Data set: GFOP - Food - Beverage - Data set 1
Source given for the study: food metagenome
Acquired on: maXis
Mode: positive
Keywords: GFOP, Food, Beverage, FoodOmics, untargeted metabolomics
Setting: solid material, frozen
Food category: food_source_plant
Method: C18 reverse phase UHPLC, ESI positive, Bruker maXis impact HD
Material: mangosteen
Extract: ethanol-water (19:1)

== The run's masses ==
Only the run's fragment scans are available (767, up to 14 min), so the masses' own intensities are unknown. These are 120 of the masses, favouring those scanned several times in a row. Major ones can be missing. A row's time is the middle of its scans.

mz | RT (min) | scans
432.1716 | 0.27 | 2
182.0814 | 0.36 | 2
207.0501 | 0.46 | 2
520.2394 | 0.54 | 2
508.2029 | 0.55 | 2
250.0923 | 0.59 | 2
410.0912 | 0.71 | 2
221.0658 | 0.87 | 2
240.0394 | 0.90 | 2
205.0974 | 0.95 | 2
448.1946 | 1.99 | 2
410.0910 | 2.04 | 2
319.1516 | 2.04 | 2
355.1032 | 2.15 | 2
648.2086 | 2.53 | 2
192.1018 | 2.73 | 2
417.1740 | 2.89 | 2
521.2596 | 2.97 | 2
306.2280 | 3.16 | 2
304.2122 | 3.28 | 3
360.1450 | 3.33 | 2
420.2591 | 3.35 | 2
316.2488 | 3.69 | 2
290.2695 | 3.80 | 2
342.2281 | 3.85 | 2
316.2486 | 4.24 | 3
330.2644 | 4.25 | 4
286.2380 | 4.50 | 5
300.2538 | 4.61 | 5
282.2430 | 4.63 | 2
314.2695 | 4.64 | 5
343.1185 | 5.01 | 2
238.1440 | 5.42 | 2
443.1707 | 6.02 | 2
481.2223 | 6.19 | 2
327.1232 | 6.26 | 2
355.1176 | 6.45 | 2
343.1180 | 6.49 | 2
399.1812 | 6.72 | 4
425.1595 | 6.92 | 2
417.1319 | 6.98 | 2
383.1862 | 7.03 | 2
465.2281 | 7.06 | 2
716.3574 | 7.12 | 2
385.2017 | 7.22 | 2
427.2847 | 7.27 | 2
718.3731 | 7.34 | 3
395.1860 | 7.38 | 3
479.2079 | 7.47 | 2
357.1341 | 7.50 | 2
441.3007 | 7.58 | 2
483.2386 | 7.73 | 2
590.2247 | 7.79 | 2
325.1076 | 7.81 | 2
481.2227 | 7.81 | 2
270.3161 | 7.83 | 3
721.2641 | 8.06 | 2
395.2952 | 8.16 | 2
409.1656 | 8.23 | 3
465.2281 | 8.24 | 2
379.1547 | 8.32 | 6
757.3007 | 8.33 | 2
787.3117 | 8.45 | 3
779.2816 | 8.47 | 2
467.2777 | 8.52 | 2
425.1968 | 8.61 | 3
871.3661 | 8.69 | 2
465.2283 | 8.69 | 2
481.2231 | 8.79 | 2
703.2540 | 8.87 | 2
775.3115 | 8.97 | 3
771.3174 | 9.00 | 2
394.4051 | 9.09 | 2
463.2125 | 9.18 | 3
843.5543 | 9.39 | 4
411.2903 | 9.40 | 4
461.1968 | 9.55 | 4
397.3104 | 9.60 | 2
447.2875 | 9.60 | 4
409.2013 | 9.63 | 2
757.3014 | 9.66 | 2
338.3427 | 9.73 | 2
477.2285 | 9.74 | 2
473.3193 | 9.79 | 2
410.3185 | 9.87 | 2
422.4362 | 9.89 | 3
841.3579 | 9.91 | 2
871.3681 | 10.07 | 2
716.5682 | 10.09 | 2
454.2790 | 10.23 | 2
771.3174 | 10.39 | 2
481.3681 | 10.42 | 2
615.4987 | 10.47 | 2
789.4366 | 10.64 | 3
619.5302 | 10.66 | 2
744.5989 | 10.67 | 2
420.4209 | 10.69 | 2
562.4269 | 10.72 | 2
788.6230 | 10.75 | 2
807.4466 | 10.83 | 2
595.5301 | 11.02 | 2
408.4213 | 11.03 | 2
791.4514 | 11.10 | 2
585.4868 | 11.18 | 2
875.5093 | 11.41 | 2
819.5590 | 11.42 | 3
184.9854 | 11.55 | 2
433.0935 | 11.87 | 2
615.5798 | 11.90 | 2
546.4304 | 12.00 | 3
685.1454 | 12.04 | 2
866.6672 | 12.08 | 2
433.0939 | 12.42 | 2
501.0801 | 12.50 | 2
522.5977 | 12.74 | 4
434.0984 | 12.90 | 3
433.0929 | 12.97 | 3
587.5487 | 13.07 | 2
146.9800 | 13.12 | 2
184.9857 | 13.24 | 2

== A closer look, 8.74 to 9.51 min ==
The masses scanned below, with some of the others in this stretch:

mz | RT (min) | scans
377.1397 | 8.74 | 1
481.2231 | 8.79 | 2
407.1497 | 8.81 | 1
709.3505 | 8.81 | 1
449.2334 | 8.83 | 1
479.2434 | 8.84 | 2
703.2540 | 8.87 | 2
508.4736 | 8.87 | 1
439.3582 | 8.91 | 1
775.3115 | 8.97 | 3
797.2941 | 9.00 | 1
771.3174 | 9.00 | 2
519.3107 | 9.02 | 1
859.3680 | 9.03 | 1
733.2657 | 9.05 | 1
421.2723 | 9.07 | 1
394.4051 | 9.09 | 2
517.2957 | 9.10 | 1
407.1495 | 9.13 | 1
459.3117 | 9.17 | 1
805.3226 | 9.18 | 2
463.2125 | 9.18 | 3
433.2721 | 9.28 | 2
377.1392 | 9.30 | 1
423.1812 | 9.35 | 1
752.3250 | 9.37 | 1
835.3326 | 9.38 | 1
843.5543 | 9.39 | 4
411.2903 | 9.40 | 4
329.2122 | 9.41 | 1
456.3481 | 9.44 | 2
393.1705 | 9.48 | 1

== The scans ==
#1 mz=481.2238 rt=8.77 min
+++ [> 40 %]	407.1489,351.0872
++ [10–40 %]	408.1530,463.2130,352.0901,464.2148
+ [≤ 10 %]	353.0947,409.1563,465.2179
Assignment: Likely formula C28H32O7 ([M+H]+, ion C28H33O7+). Class: Benzopyrans.
Peak assignments: 351.0872 = C20H15O6+; 407.1489 = C24H23O6+ loss of C4H10O; 463.2130 = C28H31O6+ loss of H2O

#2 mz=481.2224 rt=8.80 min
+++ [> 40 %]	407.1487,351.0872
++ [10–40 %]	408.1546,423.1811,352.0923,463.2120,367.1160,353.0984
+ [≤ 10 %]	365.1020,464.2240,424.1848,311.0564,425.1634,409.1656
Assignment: Likely formula C28H32O7 ([M+H]+, ion C28H33O7+). Class: Benzopyrans.
Peak assignments: 311.0564 = C17H11O6+; 351.0872 = C20H15O6+; 365.1020 = C21H17O6+; 407.1487 = C24H23O6+ loss of C4H10O; 409.1656 = C24H25O6+ loss of C4H8O; 423.1811 = C25H27O6+ loss of C3H6O; 463.2120 = C28H31O6+ loss of H2O

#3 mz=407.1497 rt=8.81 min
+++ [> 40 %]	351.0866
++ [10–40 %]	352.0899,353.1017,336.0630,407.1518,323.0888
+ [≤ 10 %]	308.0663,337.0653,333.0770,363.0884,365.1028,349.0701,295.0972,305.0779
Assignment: Tentative composition C24H23O6+. Possibly formed in the source.
Peak assignments: 333.0770 = C20H13O5+ loss of C4H10O; 336.0630 = C19H12O6+•; 351.0866 = C20H15O6+ loss of C4H8; 353.1017 = C20H17O6+ loss of C4H6; 407.1518 = precursor

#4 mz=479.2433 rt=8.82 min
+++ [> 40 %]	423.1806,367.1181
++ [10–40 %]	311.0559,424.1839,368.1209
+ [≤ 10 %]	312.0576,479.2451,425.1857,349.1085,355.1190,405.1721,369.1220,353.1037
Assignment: Likely formula C29H34O6 ([M+H]+, ion C29H35O6+). Class: Benzopyrans.
Candidates for C29H34O6 [M+H]+, with the chance of each: COc1c(O)c(CC=C(C)C)c2c(=O)c3c(O)cc(O)c(CC=C(C)C)c3oc2c1CC=C(C)C 0.20; 7-O-methylgarcinone, COc1c(O)c(CC=C(C)C)c2oc3cc(O)c(CC=C(C)C)c(O)c3c(=O)c2c1CC=C(C)C 0.04; not listed 0.76
Peak assignments: 311.0559 = C17H11O6+; 349.1085 = C21H17O5+; 367.1181 = C21H19O6+; 423.1806 = C25H27O6+ loss of C4H8; 479.2451 = precursor

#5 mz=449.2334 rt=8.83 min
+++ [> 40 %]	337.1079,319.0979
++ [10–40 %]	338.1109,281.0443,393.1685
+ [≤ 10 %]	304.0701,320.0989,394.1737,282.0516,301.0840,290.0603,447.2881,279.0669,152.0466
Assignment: Tentative composition C28H33O5+.
Peak assignments: 281.0443 = C16H9O5+; 319.0979 = C20H15O4+; 337.1079 = C20H17O5+; 393.1685 = C24H25O5+ loss of C4H8

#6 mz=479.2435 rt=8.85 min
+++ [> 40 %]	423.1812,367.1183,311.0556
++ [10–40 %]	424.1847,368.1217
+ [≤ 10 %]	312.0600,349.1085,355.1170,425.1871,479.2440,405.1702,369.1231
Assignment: Likely formula C29H34O6 ([M+H]+, ion C29H35O6+).
Candidates for C29H34O6 [M+H]+, with the chance of each: COc1c(O)c(CC=C(C)C)c2c(=O)c3c(O)cc(O)c(CC=C(C)C)c3oc2c1CC=C(C)C 0.20; 7-O-methylgarcinone, COc1c(O)c(CC=C(C)C)c2oc3cc(O)c(CC=C(C)C)c(O)c3c(=O)c2c1CC=C(C)C 0.04; not listed 0.76
Peak assignments: 311.0556 = C17H11O6+; 349.1085 = C21H17O5+; 355.1170 = C20H19O6+; 367.1183 = C21H19O6+; 405.1702 = C25H25O5+ loss of C4H10O; 423.1812 = C25H27O6+ loss of C4H8; 479.2440 = precursor

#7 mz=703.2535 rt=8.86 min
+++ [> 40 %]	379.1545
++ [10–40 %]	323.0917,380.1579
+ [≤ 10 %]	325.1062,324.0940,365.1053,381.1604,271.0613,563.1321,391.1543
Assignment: No confident match or formula.

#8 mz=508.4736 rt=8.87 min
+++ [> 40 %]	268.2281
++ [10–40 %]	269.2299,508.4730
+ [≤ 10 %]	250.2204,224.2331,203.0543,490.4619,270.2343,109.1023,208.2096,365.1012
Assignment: Tentative composition C32H62NO3+.
Peak assignments: 268.2281 = C16H30NO2+; 490.4619 = C32H60NO2+ loss of H2O; 508.4730 = precursor

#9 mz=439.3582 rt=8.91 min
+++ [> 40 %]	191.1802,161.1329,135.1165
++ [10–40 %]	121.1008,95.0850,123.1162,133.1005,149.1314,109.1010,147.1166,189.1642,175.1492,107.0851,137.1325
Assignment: Ion formula C30H47O2+; adduct and structure open. Class: Prenol lipids.
Peak assignments: 95.0850 = C7H11+; 107.0851 = C8H11+; 109.1010 = C8H13+; 121.1008 = C9H13+; 123.1162 = C9H15+; 133.1005 = C10H13+; 135.1165 = C10H15+; 137.1325 = C10H17+; 147.1166 = C11H15+; 161.1329 = C12H17+; 189.1642 = C14H21+; 191.1802 = C14H23+

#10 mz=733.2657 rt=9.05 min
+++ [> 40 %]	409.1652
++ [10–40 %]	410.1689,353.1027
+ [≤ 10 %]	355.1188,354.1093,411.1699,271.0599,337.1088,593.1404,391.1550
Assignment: Unknown.

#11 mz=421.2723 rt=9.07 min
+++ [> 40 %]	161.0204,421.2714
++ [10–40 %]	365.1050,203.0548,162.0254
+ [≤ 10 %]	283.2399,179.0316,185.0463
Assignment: Tentative formulas, best first: C21H42O6P+ 0.24.

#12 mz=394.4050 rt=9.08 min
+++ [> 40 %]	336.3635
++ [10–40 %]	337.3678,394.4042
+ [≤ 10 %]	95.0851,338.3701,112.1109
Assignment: Likely formula C26H51NO ([M+H]+, ion C26H52NO+).
Peak assignments: 95.0851 = C7H11+; 336.3635 = C23H46N+ loss of C3H6O; 394.4042 = precursor

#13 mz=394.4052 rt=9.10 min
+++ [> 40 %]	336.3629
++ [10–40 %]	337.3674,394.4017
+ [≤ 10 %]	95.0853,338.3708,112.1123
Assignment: Likely formula C26H51NO ([M+H]+, ion C26H52NO+).
Peak assignments: 95.0853 = C7H11+; 336.3629 = C23H46N+ loss of C3H6O; 394.4017 = precursor

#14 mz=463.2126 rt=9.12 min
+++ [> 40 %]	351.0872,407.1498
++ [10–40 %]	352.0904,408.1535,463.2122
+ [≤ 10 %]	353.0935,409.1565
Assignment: Likely formula C28H30O6 ([M+H]+, ion C28H31O6+).
Peak assignments: 351.0872 = C20H15O6+; 407.1498 = C24H23O6+ loss of C4H8; 463.2122 = precursor

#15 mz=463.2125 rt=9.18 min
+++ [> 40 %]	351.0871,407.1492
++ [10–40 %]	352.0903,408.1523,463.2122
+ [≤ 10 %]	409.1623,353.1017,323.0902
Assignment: Likely formula C28H30O6 ([M+H]+, ion C28H31O6+). Class: Benzopyrans.
Peak assignments: 351.0871 = C20H15O6+; 353.1017 = C20H17O6+; 407.1492 = C24H23O6+ loss of C4H8; 463.2122 = precursor

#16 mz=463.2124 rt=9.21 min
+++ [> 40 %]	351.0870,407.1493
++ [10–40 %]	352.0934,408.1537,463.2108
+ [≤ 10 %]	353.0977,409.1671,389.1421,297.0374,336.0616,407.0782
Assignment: Likely formula C28H30O6 ([M+H]+, ion C28H31O6+). Class: Benzopyrans.
Peak assignments: 351.0870 = C20H15O6+; 352.0934 = C20H16O6+•; 407.1493 = C24H23O6+ loss of C4H8; 463.2108 = precursor

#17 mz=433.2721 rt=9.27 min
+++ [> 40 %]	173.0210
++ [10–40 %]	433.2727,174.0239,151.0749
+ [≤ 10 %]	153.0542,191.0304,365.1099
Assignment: Tentative composition C27H38NaO3+. Another ion of the same compound would help confirm this.
Peak assignments: 151.0749 = C9H11O2+; 173.0210 = C8H6NaO3+; 433.2727 = precursor

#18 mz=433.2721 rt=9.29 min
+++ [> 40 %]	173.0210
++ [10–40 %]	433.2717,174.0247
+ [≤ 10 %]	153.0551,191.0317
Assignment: Tentative composition C27H38NaO3+. Another ion of the same compound would help confirm this.
Peak assignments: 153.0551 = C8H9O3+; 173.0210 = C8H6NaO3+; 433.2717 = precursor

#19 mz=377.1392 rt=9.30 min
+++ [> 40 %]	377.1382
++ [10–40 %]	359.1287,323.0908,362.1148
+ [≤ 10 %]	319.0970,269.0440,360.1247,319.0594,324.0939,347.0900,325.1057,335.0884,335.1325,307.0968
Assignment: Tentative composition C23H21O5+.
Peak assignments: 269.0440 = C15H9O5+; 307.0968 = C19H15O4+ loss of C4H6O; 319.0594 = C19H11O5+ loss of C4H10; 319.0970 = C20H15O4+ loss of C3H6O; 323.0908 = C19H15O5+ loss of C4H6; 325.1057 = C19H17O5+ loss of C4H4; 347.0900 = C21H15O5+ loss of C2H6; 359.1287 = C23H19O4+ loss of H2O; 362.1148 = C22H18O5+•; 377.1382 = precursor

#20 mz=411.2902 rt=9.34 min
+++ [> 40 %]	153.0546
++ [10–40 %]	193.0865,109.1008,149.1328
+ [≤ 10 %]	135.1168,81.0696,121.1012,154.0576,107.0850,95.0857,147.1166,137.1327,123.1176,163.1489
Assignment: Tentative composition C27H39O3+.
Peak assignments: 81.0696 = C6H9+; 95.0857 = C7H11+; 107.0850 = C8H11+; 109.1008 = C8H13+; 121.1012 = C9H13+; 123.1176 = C9H15+; 135.1168 = C10H15+; 137.1327 = C10H17+; 147.1166 = C11H15+; 149.1328 = C11H17+; 153.0546 = C8H9O3+; 163.1489 = C12H19+; 193.0865 = C11H13O3+

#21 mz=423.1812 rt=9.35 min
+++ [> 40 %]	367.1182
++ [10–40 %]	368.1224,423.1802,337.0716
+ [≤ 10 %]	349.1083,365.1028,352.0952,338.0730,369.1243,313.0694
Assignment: Ion formula C25H27O6+; adduct and structure open.
Peak assignments: 337.0716 = C19H13O6+ loss of C6H14; 349.1083 = C21H17O5+ loss of C4H10O; 365.1028 = C21H17O6+ loss of C4H10; 367.1182 = C21H19O6+ loss of C4H8; 423.1802 = precursor

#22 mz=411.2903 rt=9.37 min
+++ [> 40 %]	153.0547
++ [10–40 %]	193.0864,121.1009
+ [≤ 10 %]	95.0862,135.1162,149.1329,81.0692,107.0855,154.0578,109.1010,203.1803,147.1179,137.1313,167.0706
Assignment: Tentative composition C27H39O3+.
Peak assignments: 81.0692 = C6H9+; 95.0862 = C7H11+; 107.0855 = C8H11+; 109.1010 = C8H13+; 121.1009 = C9H13+; 135.1162 = C10H15+; 149.1329 = C11H17+; 153.0547 = C8H9O3+; 167.0706 = C9H11O3+; 193.0864 = C11H13O3+; 203.1803 = C15H23+

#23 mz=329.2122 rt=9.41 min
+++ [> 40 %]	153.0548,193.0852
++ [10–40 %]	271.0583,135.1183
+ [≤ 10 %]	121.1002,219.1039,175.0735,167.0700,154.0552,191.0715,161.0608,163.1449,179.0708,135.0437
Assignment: Ion formula C21H29O3+; adduct and structure open.
Peak assignments: 121.1002 = C9H13+; 135.0437 = C8H7O2+; 153.0548 = C8H9O3+; 167.0700 = C9H11O3+; 179.0708 = C10H11O3+; 193.0852 = C11H13O3+

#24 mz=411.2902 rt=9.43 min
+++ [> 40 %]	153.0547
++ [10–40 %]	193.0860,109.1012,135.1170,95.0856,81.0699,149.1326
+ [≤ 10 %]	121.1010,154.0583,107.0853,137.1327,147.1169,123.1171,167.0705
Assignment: Tentative composition C27H39O3+.
Peak assignments: 81.0699 = C6H9+; 95.0856 = C7H11+; 107.0853 = C8H11+; 109.1012 = C8H13+; 121.1010 = C9H13+; 123.1171 = C9H15+; 135.1170 = C10H15+; 137.1327 = C10H17+; 147.1169 = C11H15+; 149.1326 = C11H17+; 153.0547 = C8H9O3+; 167.0705 = C9H11O3+; 193.0860 = C11H13O3+

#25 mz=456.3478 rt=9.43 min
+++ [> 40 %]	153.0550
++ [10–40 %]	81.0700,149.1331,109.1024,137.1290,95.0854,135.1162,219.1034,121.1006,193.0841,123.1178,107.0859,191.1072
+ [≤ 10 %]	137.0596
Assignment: Likely formula C29H42O3 ([M+NH4]+, ion C29H46NO3+). Class: Prenol lipids.
Peak assignments: 81.0700 = C6H9+; 95.0854 = C7H11+; 107.0859 = C8H11+; 121.1006 = C9H13+; 123.1178 = C9H15+; 135.1162 = C10H15+; 137.0596 = C8H9O2+; 149.1331 = C11H17+; 153.0550 = C8H9O3+; 191.1072 = C12H15O2+; 219.1034 = C16H13N+•

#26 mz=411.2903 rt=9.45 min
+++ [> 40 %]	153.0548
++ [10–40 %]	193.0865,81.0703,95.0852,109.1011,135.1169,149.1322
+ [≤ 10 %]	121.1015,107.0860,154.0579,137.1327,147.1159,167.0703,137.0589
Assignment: Tentative composition C27H39O3+.
Peak assignments: 81.0703 = C6H9+; 95.0852 = C7H11+; 107.0860 = C8H11+; 109.1011 = C8H13+; 121.1015 = C9H13+; 135.1169 = C10H15+; 137.0589 = C8H9O2+; 137.1327 = C10H17+; 147.1159 = C11H15+; 149.1322 = C11H17+; 153.0548 = C8H9O3+; 167.0703 = C9H11O3+; 193.0865 = C11H13O3+

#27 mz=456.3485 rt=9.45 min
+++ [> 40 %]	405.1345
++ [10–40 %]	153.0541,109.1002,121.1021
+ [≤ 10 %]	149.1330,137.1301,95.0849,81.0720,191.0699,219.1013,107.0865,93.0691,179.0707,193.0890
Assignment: Tentative composition C29H46NO3+. Much of the strong signal is not assigned to this ion.

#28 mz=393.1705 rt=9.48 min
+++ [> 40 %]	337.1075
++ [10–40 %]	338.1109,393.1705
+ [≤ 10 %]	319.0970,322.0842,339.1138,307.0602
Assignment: Likely formula C24H24O5 ([M+H]+, ion C24H25O5+).
Candidates for C24H24O5 [M+H]+, with the chance of each: CC(C)=C=CC1(C)C(=O)C=Cc2oc3cc(O)c(CC=C(C)C)c(O)c3c(=O)c21 0.13; Mesuol, CC(C)=CCc1c(O)c(C(=O)C(C)C)c(O)c2c(-c3ccccc3)cc(=O)oc12 0.06; Calabaxanthone, COc1ccc2oc3cc4c(c(O)c3c(=O)c2c1CC=C(C)C)C=CC(C)(C)O4 0.05; Isomesuol, CC(C)=CCc1c(O)c(C(=O)C(C)C)c2oc(=O)cc(-c3ccccc3)c2c1O 0.03; CCCC(=O)c1c(O)c(CC=C(C)C)c(O)c2c(-c3ccccc3)cc(=O)oc12 0.03; not listed 0.70
Peak assignments: 319.0970 = C20H15O4+ loss of C4H10O; 337.1075 = C20H17O5+ loss of C4H8; 393.1705 = precursor

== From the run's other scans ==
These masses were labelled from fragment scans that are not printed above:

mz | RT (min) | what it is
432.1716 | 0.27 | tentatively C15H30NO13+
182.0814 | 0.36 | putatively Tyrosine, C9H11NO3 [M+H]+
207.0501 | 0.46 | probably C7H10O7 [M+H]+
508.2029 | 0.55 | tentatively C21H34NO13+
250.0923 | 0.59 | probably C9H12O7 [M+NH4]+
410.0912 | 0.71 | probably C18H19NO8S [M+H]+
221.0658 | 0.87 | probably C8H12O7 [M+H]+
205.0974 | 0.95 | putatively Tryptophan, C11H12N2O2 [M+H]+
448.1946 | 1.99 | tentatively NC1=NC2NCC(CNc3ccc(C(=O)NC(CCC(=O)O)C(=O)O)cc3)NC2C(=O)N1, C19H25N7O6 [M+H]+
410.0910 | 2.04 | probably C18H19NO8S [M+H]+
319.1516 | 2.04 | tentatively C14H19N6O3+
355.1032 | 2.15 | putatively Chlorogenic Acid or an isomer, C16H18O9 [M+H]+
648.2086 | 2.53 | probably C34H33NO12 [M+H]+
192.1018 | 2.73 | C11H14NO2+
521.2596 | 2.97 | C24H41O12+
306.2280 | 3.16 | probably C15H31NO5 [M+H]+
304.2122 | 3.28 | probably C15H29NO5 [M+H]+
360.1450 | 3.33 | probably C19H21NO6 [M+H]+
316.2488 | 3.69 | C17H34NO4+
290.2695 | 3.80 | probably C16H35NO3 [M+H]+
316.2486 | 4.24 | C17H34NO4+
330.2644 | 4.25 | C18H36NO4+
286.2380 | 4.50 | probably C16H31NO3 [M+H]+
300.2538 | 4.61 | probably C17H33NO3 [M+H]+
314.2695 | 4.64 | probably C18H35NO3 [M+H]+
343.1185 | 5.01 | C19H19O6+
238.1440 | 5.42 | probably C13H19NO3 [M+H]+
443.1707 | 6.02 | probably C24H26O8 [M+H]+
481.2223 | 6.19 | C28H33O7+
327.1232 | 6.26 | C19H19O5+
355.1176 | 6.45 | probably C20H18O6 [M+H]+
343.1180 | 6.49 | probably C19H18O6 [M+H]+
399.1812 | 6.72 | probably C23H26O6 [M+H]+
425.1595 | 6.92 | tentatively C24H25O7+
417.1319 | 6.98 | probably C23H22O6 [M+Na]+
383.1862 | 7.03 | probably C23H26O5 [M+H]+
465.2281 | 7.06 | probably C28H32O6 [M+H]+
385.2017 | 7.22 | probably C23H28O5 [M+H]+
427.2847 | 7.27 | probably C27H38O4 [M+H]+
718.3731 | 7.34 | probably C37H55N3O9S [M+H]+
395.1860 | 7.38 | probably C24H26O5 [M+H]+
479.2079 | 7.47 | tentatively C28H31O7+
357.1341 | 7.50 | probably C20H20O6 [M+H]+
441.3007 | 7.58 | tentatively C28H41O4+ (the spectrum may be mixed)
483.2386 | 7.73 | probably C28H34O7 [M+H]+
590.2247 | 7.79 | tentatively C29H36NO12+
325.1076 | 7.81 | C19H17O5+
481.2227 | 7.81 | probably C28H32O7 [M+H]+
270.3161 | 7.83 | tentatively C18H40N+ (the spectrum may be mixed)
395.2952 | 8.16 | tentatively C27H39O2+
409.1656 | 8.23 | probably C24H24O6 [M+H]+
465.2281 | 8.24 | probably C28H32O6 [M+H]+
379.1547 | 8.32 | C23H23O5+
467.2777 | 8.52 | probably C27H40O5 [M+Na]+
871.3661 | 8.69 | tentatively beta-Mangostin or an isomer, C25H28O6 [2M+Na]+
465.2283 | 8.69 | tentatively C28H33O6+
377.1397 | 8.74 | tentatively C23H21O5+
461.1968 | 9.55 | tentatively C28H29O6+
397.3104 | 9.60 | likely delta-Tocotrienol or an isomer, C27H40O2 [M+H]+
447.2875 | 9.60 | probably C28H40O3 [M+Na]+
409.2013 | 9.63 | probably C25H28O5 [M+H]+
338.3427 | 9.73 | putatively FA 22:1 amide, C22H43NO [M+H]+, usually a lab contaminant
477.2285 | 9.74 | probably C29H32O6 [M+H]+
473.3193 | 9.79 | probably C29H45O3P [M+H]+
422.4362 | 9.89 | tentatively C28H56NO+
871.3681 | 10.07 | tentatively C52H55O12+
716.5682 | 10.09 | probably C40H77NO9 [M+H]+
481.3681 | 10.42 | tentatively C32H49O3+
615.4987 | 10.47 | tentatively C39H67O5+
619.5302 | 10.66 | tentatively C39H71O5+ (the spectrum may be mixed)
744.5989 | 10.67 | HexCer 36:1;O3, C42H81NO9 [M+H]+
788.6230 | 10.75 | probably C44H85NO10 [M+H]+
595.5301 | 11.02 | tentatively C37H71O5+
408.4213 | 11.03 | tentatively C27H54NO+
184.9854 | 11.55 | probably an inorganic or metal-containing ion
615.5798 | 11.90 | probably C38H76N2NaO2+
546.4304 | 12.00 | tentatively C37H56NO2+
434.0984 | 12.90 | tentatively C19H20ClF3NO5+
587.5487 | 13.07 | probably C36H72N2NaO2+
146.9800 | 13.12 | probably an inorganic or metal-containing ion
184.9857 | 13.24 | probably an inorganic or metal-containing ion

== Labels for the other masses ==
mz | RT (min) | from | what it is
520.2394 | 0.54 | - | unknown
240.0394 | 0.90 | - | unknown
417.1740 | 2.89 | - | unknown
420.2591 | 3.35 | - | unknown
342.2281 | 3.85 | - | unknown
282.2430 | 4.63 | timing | probably [M+H-H2O]+ of the molecule that gives 300.2538 (C17H33NO3)
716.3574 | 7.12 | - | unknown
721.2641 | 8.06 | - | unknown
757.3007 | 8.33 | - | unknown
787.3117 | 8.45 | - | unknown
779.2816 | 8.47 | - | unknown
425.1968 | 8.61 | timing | probably [M+H]+ of the molecule that gives 871.3661 (tentatively beta-Mangostin or an isomer)
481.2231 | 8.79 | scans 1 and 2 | probably C28H32O7 [M+H]+
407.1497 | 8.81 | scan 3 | tentatively C24H23O6+
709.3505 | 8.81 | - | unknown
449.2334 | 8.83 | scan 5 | tentatively C28H33O5+
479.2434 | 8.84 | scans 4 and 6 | probably C29H34O6 [M+H]+
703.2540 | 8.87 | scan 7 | unknown
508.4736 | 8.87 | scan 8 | tentatively C32H62NO3+
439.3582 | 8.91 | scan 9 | C30H47O2+
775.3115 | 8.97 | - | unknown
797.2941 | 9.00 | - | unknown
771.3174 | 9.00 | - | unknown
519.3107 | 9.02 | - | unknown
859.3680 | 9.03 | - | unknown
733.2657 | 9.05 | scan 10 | unknown
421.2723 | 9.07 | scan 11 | unknown
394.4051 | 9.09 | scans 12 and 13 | probably C26H51NO [M+H]+
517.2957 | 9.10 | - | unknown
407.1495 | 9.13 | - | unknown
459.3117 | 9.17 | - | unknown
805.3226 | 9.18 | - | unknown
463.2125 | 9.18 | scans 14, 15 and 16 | probably C28H30O6 [M+H]+
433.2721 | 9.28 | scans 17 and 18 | tentatively C27H38NaO3+
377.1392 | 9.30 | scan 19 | tentatively C23H21O5+
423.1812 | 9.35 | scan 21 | C25H27O6+
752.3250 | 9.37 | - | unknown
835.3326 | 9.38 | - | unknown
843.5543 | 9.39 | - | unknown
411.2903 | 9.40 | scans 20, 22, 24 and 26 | tentatively C27H39O3+
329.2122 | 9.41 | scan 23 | C21H29O3+
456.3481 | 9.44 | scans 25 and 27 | probably C29H42O3 [M+NH4]+
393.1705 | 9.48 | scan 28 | probably C24H24O5 [M+H]+
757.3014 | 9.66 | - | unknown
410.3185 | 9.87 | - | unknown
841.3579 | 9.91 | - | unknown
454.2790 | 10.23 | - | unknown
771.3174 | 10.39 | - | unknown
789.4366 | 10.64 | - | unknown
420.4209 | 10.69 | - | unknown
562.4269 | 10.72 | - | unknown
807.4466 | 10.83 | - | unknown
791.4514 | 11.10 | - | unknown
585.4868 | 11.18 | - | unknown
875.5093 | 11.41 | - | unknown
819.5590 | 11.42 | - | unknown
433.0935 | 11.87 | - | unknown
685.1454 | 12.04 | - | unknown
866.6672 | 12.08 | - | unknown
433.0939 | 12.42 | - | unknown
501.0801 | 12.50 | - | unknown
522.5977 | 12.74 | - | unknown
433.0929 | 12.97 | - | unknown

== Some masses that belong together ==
- At 4.61 min, 2 masses probably come from one molecule, C17H33NO3: 300.2538 [M+H]+ and 282.2430 [M+H-H2O]+.
- At 8.69 min, 2 masses probably come from one molecule, tentatively beta-Mangostin or an isomer (C25H28O6): 871.3661 [2M+Na]+ and 425.1968 [M+H]+.